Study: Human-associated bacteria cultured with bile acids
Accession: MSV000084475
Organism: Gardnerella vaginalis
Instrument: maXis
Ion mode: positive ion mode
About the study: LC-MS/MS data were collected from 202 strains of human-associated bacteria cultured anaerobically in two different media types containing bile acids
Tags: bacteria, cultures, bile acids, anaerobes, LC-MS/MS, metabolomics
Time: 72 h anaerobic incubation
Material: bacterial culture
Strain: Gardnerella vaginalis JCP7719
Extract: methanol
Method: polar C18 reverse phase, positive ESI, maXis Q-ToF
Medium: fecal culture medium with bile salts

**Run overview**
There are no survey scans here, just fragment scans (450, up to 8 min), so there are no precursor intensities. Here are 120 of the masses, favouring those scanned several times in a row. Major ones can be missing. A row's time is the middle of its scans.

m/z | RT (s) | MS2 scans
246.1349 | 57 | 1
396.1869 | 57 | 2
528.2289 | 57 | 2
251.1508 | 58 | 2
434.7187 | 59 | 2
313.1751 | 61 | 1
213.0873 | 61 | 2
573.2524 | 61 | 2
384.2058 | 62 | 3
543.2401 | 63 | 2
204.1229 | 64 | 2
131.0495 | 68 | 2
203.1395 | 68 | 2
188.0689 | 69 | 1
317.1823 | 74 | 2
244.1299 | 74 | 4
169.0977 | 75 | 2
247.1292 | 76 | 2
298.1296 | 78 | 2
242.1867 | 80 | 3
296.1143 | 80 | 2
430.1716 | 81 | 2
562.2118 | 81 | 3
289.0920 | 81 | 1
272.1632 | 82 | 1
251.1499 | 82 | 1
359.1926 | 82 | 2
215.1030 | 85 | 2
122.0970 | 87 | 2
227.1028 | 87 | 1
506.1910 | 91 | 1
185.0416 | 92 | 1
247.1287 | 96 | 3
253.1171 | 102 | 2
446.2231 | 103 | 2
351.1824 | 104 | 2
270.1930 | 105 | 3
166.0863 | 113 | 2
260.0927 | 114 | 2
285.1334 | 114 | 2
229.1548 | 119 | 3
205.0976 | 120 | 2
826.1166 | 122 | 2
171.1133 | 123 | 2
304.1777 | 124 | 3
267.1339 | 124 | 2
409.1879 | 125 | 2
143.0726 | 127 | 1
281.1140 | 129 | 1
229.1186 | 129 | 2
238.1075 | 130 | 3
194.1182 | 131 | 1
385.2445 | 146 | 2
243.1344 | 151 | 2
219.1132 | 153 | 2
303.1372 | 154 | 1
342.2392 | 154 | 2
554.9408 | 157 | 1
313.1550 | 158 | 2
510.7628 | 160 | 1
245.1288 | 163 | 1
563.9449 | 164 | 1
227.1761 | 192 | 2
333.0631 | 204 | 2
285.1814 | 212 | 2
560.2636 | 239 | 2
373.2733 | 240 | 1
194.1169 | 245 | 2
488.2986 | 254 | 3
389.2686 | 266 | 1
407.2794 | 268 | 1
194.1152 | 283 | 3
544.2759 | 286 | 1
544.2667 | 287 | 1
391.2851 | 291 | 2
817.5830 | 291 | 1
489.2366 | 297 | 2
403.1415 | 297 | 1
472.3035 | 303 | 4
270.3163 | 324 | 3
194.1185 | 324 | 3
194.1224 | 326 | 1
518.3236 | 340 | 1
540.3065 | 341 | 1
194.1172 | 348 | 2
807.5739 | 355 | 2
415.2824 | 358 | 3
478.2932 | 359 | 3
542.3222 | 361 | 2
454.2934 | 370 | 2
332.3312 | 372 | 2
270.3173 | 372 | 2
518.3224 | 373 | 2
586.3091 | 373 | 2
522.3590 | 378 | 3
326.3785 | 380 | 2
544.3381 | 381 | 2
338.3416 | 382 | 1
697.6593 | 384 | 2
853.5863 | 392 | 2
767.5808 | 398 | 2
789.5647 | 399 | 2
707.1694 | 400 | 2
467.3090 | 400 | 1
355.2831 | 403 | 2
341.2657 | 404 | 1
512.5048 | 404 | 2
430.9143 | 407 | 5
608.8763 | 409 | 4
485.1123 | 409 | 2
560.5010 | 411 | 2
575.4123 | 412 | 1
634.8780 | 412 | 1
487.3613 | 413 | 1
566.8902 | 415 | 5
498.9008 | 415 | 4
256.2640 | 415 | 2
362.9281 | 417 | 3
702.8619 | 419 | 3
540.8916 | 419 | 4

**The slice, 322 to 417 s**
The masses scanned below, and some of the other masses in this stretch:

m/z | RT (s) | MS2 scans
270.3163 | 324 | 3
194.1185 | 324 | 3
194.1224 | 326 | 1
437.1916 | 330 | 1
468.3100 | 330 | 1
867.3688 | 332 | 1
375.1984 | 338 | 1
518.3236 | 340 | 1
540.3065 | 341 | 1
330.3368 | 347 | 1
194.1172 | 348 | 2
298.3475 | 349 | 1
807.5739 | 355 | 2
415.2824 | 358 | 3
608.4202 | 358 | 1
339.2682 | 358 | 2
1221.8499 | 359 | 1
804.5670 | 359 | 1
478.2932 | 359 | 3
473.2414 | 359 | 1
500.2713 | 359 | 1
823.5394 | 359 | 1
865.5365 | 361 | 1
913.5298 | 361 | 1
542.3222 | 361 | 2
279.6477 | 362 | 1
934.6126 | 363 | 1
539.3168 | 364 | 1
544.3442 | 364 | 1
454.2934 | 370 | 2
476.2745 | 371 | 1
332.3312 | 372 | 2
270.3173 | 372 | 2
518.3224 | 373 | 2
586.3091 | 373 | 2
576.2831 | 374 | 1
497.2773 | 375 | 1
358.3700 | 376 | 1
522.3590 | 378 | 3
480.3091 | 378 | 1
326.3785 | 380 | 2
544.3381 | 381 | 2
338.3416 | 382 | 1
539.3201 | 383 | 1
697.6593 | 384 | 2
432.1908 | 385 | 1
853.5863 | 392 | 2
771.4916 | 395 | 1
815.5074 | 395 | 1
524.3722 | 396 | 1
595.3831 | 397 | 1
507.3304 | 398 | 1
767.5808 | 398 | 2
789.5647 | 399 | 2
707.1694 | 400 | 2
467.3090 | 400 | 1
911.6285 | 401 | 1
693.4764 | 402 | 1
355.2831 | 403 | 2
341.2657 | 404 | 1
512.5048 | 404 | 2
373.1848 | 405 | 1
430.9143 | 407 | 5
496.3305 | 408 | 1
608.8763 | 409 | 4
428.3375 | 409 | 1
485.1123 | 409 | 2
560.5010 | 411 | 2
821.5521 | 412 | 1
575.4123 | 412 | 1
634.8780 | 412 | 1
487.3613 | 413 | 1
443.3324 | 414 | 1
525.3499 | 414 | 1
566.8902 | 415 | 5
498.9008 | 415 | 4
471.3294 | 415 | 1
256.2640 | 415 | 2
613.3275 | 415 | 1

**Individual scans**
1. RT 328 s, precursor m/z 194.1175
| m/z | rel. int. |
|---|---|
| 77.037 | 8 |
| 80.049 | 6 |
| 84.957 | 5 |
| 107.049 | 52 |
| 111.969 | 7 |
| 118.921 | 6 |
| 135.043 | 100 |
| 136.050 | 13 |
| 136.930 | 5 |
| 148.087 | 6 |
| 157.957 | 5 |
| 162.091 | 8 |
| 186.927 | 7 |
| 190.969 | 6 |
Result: Composition C11H16NO2+; not identified further. This scan alone may not settle the call.

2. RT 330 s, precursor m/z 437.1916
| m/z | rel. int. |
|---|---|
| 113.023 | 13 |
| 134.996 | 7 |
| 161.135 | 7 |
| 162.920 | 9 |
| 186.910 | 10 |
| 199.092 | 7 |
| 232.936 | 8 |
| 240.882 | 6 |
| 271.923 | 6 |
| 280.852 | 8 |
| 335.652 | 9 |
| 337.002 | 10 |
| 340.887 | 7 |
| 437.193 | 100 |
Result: Best ion formula, uncertain: C24H30NaO6+. This scan alone may not settle the call.

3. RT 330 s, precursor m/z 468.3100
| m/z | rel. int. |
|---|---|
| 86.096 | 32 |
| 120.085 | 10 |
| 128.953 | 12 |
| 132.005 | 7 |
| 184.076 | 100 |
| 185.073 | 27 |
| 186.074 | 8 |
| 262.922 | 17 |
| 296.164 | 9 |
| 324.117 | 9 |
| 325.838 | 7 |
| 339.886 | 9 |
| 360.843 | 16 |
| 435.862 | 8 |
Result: Fragments: 184.076 C12H10NO+, 86.096 C5H12N+. Best ion formula, uncertain: C22H47NO7P+. Class: Glycerophospholipids.

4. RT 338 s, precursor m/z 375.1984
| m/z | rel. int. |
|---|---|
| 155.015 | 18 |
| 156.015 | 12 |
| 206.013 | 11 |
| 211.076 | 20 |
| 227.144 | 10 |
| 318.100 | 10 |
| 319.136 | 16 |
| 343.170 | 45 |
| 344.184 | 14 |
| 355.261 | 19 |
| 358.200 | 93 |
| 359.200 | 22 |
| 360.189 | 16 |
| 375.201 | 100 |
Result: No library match. No confident formula. Neutral losses: C4H8 to 319.136.

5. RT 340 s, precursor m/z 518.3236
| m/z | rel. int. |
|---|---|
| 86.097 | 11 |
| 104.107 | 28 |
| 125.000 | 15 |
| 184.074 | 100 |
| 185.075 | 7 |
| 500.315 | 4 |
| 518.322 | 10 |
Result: Peaks explained: 184.074 C5H15NO4P+, 125.000 C2H6O4P+, 104.107 C5H14NO+, 86.097 C5H12N+. Fragments are those of a lysophosphatidylcholine. Mass fits LPC 18:3, C26H48NO7P, as [M+H]+.

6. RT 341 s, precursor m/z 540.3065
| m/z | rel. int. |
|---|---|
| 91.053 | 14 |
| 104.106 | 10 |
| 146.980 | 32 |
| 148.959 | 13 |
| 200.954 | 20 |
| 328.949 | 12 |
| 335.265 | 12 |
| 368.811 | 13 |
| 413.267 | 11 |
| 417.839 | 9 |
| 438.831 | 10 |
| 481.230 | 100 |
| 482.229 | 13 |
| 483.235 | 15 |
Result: Appears at about the same time as scan 5, and together they fit one molecule, C26H48NO7P, as [M+H]+ there and [M+Na]+ here. Assigned ions: 482.229 C22H38NNaO7P+, 481.230 C23H39NaO7P+, 104.106 C5H14NO+, 91.053 C7H7+. A weak lead: LPC 18:3, C26H48NO7P, [M+Na]+.

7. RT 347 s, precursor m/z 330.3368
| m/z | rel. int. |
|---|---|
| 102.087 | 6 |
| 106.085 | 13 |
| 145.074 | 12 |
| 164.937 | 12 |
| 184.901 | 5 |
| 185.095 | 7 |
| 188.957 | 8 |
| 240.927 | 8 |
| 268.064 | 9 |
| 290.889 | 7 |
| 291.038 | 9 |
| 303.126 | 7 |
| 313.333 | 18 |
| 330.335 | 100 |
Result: Composition C20H44NO2+; not identified further.

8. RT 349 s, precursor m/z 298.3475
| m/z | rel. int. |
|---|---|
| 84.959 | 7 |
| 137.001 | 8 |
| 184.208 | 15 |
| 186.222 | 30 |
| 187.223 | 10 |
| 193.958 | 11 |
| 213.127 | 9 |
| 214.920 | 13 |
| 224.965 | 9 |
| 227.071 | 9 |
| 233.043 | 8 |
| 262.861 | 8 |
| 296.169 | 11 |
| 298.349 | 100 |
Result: Best ion formula, uncertain: C20H44N+.

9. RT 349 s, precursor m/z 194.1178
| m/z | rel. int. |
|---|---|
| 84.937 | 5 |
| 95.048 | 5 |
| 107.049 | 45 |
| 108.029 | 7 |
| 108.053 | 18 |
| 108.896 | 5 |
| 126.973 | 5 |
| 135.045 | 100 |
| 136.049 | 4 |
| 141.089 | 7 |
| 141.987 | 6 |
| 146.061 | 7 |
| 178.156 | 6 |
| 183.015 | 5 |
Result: Composition C11H16NO2+; not identified further. This scan alone may not settle the call.

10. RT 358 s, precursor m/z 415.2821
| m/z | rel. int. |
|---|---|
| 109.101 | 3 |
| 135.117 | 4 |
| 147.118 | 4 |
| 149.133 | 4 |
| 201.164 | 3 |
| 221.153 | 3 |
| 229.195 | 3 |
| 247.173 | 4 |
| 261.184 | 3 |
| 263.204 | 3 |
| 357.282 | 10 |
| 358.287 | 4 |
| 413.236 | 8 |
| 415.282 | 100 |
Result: Assigned ions: 149.133 C11H17+, 147.118 C11H15+. Composition C24H40NaO4+; not identified further. Class: Steroids and steroid derivatives.

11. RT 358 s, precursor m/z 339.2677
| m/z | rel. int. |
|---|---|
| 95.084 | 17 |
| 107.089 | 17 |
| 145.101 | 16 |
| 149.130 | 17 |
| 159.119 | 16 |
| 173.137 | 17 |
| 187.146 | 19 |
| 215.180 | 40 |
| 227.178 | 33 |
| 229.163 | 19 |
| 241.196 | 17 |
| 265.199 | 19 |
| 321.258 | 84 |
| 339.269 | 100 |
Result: Fragment formulas: 321.258 C24H33+, 227.178 C17H23+, 215.180 C16H23+. Best ion formula, uncertain: C24H35O+.

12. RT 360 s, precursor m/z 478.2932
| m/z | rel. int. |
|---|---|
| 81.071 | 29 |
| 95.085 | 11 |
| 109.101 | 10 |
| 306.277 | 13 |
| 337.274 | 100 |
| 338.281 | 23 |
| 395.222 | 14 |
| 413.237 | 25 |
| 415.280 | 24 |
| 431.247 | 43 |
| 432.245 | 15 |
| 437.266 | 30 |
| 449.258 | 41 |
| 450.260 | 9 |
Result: Fragments: 437.266 C21H42O7P+, 337.274 C21H37O3+, 81.071 C6H9+. Composition C23H45NO7P+; not identified further.

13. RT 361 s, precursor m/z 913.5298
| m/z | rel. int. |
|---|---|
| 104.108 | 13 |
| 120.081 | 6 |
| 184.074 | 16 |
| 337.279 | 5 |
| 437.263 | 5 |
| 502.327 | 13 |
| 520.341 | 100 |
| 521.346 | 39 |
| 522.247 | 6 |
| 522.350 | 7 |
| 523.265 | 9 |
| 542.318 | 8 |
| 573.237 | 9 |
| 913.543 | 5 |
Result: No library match. No confident formula. By mass alone: 120.081 C8H10N+, 104.108 C5H14NO+.

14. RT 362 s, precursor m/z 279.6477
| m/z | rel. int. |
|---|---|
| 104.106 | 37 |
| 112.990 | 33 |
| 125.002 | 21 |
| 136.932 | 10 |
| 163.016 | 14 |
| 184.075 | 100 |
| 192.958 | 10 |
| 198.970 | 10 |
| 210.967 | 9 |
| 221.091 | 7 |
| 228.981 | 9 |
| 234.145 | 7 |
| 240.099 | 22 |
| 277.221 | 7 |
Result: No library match. No confident formula.

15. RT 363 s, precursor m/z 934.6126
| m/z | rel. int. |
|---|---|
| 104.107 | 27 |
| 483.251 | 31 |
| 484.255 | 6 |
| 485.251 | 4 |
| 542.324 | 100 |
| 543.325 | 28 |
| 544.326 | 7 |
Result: Best ion formula, uncertain: C50H90NNaO11P+. Another ion of the same compound would help confirm this.

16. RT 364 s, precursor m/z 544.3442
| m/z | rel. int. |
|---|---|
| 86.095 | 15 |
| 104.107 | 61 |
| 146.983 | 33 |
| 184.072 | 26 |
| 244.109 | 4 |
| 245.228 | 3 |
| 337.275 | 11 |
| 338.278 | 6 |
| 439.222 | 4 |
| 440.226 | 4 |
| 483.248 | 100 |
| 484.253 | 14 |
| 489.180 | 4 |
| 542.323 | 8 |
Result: Assigned product ions: 337.275 C21H37O3+, 104.107 C5H14NO+. Composition C28H51NO7P+; not identified further. Much of the strong signal is not assigned to this ion.

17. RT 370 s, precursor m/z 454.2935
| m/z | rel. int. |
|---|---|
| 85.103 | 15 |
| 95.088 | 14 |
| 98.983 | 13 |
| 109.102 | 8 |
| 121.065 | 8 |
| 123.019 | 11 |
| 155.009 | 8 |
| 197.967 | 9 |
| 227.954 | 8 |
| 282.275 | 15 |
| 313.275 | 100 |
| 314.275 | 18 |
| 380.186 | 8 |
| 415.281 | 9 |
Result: Assigned product ions: 415.281 C19H44O7P+, 313.275 C19H37O3+, 121.065 C8H9O+. Level 3: LPE 16:0 | C21H44NO7P | [M+H]+.

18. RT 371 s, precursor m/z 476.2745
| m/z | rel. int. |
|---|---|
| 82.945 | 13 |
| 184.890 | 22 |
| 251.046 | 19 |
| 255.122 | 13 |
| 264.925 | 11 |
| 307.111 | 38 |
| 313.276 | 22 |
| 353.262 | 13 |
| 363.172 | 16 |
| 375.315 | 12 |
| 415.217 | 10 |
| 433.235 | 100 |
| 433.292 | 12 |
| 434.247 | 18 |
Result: Appears at about the same time as scan 17, and together they fit one molecule, C21H44NO7P, as [M+H]+ there and [M+Na]+ here. A weak lead: LPE 16:0, C21H44NO7P, [M+Na]+.

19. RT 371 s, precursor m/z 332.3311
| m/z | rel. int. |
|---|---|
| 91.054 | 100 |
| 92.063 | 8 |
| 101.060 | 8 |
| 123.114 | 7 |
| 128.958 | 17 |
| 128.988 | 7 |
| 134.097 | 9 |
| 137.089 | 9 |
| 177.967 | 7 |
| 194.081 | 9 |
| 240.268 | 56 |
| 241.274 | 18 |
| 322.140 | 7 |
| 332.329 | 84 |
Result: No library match. Tentative formulas, best first: C23H42N+ 0.70. If C23H42N+: peaks explained: 240.268 C16H34N+, 91.054 C7H7+.

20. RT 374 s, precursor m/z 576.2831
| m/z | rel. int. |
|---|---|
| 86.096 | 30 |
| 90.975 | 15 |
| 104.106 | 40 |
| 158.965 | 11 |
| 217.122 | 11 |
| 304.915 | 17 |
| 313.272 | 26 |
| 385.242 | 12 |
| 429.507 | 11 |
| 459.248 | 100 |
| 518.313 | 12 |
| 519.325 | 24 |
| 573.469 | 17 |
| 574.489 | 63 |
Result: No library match. No confident formula. By mass alone: 104.106 C5H14NO+, 86.096 C5H12N+.

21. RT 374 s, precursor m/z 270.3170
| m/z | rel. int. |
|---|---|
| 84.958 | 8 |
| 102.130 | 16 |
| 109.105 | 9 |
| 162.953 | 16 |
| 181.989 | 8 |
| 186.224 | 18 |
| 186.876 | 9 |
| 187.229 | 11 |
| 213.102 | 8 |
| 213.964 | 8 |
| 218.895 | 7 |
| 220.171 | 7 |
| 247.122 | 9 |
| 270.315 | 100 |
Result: Composition C18H40N+; not identified further. This scan alone may not settle the call.

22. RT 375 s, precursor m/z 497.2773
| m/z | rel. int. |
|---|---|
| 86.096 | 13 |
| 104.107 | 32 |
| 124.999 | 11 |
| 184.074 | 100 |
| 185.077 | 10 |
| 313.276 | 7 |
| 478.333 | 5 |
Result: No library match. No confident formula. By mass alone: 104.107 C5H14NO+, 86.096 C5H12N+.

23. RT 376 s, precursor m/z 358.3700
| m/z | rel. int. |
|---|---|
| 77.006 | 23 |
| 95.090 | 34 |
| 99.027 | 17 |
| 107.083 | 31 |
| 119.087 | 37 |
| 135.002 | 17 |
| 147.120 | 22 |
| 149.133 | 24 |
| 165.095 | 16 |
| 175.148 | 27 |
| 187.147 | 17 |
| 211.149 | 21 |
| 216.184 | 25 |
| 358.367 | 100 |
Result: Best ion formula, uncertain: C22H48NO2+. This scan alone may not settle the call. Much of the strong signal is not assigned to this ion.

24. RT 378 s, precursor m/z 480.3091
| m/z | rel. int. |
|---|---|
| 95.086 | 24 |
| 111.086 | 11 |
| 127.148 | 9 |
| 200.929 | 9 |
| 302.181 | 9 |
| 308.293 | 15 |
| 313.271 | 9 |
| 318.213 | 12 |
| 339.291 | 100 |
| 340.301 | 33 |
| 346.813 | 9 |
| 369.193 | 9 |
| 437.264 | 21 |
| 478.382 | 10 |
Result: Fragment formulas: 437.264 C21H42O7P+, 339.291 C21H39O3+, 95.086 C7H11+. Likely the lipid LPE 18:1 (C23H46NO7P, [M+H]+).

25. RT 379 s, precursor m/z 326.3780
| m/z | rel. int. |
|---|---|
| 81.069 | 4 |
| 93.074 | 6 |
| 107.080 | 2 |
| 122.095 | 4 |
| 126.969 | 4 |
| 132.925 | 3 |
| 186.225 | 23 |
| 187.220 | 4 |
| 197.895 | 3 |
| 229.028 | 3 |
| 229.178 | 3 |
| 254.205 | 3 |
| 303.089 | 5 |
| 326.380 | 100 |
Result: Best ion formula, uncertain: C22H48N+.

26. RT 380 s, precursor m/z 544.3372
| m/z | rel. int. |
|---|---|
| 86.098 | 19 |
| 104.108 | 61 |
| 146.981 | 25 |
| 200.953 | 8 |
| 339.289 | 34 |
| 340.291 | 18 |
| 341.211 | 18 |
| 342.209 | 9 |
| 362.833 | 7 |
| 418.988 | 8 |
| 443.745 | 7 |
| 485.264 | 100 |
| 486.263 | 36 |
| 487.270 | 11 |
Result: Fragments: 485.264 C23H43NaO7P+, 339.289 C21H39O3+, 104.108 C5H14NO+. C26H52NNaO7P+; most likely C26H52NO7P as [M+Na]+. No structure assigned. Class: Glycerophospholipids.

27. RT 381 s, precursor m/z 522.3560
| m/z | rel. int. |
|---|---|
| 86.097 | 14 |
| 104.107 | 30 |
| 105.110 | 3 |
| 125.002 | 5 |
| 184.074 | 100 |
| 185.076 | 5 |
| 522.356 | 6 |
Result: Elutes with scan 26, and together they fit one molecule, C26H52NO7P, as [M+Na]+ there and [M+H]+ here. Assigned ions: 184.074 C5H15NO4P+, 104.107 C5H14NO+. lysophosphatidylcholine; LPC 18:1; C26H52NO7P; [M+H]+.

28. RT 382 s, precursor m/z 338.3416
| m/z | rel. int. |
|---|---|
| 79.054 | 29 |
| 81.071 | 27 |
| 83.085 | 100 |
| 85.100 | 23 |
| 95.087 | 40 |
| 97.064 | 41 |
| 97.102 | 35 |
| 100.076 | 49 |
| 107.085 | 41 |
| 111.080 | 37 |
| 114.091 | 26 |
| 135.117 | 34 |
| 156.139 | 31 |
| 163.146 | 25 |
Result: Peaks explained: 107.085 C8H11+, 100.076 C5H10NO+, 83.085 C6H11+. C22H44NO+; most likely C22H43NO as [M+H]+. No structure assigned. Class: Fatty Acyls.

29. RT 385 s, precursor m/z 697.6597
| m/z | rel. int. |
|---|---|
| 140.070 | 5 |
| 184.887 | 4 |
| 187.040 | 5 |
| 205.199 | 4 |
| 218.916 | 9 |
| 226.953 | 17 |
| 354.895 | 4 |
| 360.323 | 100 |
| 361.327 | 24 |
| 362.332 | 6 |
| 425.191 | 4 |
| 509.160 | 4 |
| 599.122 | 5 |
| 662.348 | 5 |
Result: Comes out with scan 28, and together they fit one molecule, C22H43NO, as [M+H]+ there and [2M+Na]+ here. The ion is then C44H86N2NaO2+.

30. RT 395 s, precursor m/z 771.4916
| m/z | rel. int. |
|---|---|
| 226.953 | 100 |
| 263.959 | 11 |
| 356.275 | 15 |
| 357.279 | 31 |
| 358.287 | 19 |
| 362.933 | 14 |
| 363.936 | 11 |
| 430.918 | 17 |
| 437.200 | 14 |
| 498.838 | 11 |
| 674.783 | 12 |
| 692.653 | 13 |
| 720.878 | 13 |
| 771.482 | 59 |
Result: Best ion formula, uncertain: C40H72N2O10P+. This scan alone may not settle the call. Much of the strong signal is not assigned to this ion.

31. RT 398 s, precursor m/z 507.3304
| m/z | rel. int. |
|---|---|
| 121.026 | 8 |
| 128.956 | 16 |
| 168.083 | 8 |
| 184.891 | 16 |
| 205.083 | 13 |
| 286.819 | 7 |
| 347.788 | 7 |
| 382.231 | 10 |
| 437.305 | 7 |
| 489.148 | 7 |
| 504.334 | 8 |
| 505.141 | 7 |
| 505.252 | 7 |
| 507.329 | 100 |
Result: Best ion formula, uncertain: C29H47O7+. This scan alone may not settle the call.

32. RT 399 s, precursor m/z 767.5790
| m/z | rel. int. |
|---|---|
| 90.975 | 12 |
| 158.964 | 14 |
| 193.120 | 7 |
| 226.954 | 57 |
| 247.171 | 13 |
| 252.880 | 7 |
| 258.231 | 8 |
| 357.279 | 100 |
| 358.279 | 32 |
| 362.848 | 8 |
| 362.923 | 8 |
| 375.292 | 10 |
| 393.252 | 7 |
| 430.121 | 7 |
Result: Composition C48H79O7+; not identified further. This scan alone may not settle the call. Much of the strong signal is not assigned to this ion.

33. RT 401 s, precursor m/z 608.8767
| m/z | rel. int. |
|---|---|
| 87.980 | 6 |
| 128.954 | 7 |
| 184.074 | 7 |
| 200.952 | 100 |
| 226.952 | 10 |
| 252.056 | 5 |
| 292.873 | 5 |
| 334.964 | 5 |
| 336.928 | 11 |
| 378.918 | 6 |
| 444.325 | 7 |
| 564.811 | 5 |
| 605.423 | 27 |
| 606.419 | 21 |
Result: Likely inorganic or metal-containing ion. This scan alone may not settle the call.

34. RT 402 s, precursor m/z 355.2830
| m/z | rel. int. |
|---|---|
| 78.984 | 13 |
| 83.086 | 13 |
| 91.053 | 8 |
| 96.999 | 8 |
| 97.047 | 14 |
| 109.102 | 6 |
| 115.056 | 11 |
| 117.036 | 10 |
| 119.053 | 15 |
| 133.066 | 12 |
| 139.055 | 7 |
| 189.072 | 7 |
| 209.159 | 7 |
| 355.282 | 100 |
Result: Best ion formula, uncertain: C21H39O4+. This scan alone may not settle the call.

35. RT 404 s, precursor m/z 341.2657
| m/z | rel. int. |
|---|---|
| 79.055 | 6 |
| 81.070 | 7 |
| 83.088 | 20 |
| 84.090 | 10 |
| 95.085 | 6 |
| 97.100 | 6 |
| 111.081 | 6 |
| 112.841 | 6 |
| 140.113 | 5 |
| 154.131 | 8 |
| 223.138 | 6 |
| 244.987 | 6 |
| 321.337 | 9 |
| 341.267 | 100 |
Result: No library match. No confident formula. By mass alone: 111.081 C7H11O+, 95.085 C7H11+, 81.070 C6H9+, 79.055 C6H7+.

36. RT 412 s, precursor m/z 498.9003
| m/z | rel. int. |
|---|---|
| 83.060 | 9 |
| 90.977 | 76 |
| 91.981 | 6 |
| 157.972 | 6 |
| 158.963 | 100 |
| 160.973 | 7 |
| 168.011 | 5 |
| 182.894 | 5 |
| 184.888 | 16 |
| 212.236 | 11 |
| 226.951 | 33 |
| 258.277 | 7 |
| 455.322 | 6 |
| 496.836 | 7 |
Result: Likely salt cluster ion.

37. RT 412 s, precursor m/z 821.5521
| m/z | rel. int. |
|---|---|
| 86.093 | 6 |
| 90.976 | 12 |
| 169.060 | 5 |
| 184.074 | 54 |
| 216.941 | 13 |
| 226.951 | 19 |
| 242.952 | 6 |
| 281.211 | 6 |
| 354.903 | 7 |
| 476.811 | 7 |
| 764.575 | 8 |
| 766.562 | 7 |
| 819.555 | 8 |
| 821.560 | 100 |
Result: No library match. No confident formula. By mass alone: 169.060 C7H9N2O3+.

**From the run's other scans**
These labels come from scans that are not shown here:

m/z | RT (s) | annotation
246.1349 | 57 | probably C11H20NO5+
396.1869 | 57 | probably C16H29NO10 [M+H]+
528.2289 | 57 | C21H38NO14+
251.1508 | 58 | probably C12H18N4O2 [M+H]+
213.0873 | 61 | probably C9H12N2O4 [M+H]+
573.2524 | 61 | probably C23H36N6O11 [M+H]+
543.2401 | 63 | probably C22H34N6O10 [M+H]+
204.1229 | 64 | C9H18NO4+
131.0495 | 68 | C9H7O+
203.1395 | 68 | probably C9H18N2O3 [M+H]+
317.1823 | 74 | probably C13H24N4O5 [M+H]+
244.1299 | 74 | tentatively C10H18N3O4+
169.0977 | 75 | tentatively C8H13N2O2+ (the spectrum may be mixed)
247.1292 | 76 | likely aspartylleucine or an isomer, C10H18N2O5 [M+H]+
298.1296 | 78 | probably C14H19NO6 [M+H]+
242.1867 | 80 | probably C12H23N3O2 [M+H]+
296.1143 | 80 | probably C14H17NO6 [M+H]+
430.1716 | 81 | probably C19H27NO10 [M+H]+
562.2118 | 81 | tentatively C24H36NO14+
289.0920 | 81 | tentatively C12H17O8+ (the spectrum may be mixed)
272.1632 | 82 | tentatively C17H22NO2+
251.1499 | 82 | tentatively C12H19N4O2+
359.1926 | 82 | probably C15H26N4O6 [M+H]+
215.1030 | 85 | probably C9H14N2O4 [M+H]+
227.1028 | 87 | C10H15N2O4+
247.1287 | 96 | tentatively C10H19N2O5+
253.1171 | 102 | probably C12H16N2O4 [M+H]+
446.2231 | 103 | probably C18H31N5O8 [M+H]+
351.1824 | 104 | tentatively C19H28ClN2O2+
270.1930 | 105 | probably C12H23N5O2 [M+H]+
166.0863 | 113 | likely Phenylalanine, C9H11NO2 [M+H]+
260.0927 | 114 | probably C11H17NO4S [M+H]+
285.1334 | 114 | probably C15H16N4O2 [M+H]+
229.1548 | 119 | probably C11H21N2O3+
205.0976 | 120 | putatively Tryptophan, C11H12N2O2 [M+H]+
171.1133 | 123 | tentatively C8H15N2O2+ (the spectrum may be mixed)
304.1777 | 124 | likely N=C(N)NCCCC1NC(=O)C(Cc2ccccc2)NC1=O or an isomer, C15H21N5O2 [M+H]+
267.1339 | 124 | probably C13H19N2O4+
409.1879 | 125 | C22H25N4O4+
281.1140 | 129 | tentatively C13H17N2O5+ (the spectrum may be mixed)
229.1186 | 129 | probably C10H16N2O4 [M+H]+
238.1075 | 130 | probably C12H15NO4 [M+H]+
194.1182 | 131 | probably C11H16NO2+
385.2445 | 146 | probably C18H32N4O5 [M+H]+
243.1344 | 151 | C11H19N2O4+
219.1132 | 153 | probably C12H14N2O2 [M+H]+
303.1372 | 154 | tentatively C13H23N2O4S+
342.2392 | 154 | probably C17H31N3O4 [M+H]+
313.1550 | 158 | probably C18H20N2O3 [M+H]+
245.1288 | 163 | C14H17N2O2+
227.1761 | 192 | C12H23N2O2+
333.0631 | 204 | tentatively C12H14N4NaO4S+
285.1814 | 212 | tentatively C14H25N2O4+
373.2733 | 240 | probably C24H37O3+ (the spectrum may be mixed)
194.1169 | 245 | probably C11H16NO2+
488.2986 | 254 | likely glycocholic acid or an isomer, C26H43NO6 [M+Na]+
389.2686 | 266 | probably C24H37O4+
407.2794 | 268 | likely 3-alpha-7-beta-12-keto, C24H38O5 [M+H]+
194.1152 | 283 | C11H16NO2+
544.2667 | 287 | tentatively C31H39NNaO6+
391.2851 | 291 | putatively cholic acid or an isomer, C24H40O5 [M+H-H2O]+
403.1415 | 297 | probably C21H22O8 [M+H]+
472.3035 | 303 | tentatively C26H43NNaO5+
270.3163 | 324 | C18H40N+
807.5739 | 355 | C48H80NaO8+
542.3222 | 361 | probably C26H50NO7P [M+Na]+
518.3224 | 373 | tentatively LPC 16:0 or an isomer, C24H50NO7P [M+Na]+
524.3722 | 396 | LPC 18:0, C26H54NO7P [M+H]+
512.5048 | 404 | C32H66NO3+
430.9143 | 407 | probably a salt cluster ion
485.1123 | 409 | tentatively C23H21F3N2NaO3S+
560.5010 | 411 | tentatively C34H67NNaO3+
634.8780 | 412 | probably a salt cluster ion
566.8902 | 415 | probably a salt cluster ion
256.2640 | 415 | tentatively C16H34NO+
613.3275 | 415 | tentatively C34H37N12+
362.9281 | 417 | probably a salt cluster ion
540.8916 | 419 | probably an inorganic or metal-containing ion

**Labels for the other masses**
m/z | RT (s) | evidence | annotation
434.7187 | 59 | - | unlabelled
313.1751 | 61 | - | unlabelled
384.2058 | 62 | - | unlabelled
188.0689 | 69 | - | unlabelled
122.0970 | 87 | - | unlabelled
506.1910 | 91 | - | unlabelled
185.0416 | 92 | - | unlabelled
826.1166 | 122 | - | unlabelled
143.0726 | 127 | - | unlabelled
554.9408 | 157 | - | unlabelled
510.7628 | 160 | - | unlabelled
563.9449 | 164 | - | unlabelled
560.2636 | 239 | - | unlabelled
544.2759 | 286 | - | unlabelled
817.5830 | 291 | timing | probably [2M+H]+ of the molecule that gives 391.2851 (putatively cholic acid or an isomer)
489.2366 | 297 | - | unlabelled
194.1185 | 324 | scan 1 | probably C11H16NO2+
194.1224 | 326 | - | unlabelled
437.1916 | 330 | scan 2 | tentatively C24H30NaO6+
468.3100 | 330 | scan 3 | tentatively C22H47NO7P+
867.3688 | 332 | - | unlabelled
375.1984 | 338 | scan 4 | unlabelled
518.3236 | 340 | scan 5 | LPC 18:3, C26H48NO7P [M+H]+
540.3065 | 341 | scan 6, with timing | probably [M+Na]+ of the molecule that gives 518.3236 (LPC 18:3)
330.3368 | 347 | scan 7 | probably C20H44NO2+
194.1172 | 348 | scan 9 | probably C11H16NO2+
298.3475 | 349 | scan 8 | tentatively C20H44N+
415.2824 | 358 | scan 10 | C24H40NaO4+
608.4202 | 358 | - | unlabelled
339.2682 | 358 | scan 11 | tentatively C24H35O+
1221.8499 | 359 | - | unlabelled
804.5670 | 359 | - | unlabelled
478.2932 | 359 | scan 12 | probably C23H45NO7P+
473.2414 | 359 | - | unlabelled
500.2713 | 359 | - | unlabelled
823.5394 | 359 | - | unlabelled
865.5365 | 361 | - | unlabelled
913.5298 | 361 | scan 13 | unlabelled
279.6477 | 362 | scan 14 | unlabelled
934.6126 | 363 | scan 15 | tentatively C50H90NNaO11P+
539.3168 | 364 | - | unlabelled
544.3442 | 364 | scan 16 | probably C28H51NO7P+ (the spectrum may be mixed)
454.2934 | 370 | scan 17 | LPE 16:0, C21H44NO7P [M+H]+
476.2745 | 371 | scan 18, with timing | probably [M+Na]+ of the molecule that gives 454.2934 (LPE 16:0)
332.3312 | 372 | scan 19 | unlabelled
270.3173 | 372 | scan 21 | probably C18H40N+
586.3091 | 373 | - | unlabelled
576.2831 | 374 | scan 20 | unlabelled
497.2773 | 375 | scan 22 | unlabelled
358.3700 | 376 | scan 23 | tentatively C22H48NO2+ (the spectrum may be mixed)
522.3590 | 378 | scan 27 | LPC 18:1, C26H52NO7P [M+H]+
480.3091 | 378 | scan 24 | likely LPE 18:1, C23H46NO7P [M+H]+
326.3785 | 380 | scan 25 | tentatively C22H48N+
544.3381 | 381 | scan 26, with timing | probably [M+Na]+ of the molecule that gives 522.3590 (LPC 18:1)
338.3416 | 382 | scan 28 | probably C22H43NO [M+H]+
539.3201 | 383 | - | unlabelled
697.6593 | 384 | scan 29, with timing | probably [2M+Na]+ of the molecule that gives 338.3416 (C22H43NO)
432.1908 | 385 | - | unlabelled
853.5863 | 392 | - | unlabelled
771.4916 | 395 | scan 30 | tentatively C40H72N2O10P+ (the spectrum may be mixed)
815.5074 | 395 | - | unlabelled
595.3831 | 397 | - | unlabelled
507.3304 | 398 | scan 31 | tentatively C29H47O7+
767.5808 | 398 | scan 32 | probably C48H79O7+ (the spectrum may be mixed)
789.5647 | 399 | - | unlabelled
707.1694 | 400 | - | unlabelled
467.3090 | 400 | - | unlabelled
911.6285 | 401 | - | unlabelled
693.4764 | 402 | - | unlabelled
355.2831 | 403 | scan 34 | tentatively C21H39O4+
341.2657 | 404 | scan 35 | unlabelled
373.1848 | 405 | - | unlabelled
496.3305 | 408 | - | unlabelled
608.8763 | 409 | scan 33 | probably an inorganic or metal-containing ion
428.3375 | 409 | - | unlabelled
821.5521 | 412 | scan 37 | unlabelled
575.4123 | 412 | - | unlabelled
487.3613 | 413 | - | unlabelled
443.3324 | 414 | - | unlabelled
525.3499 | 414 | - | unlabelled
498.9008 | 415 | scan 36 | probably a salt cluster ion
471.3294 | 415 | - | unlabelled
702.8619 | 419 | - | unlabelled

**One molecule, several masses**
- At 291 s, 2 masses probably come from one molecule, putatively cholic acid or an isomer (C24H40O5): 391.2851 [M+H-H2O]+ and 817.5830 [2M+H]+.
- At 340 s, 2 masses probably come from one molecule, LPC 18:3 (C26H48NO7P): 518.3236 [M+H]+ and 540.3065 [M+Na]+.
- At 370 s, 2 masses probably come from one molecule, LPE 16:0 (C21H44NO7P): 454.2934 [M+H]+ and 476.2745 [M+Na]+.
- At 378 s, 2 masses probably come from one molecule, LPC 18:1 (C26H52NO7P): 522.3590 [M+H]+ and 544.3381 [M+Na]+.
- At 382 s, 2 masses probably come from one molecule, C22H43NO: 338.3416 [M+H]+ and 697.6593 [2M+Na]+.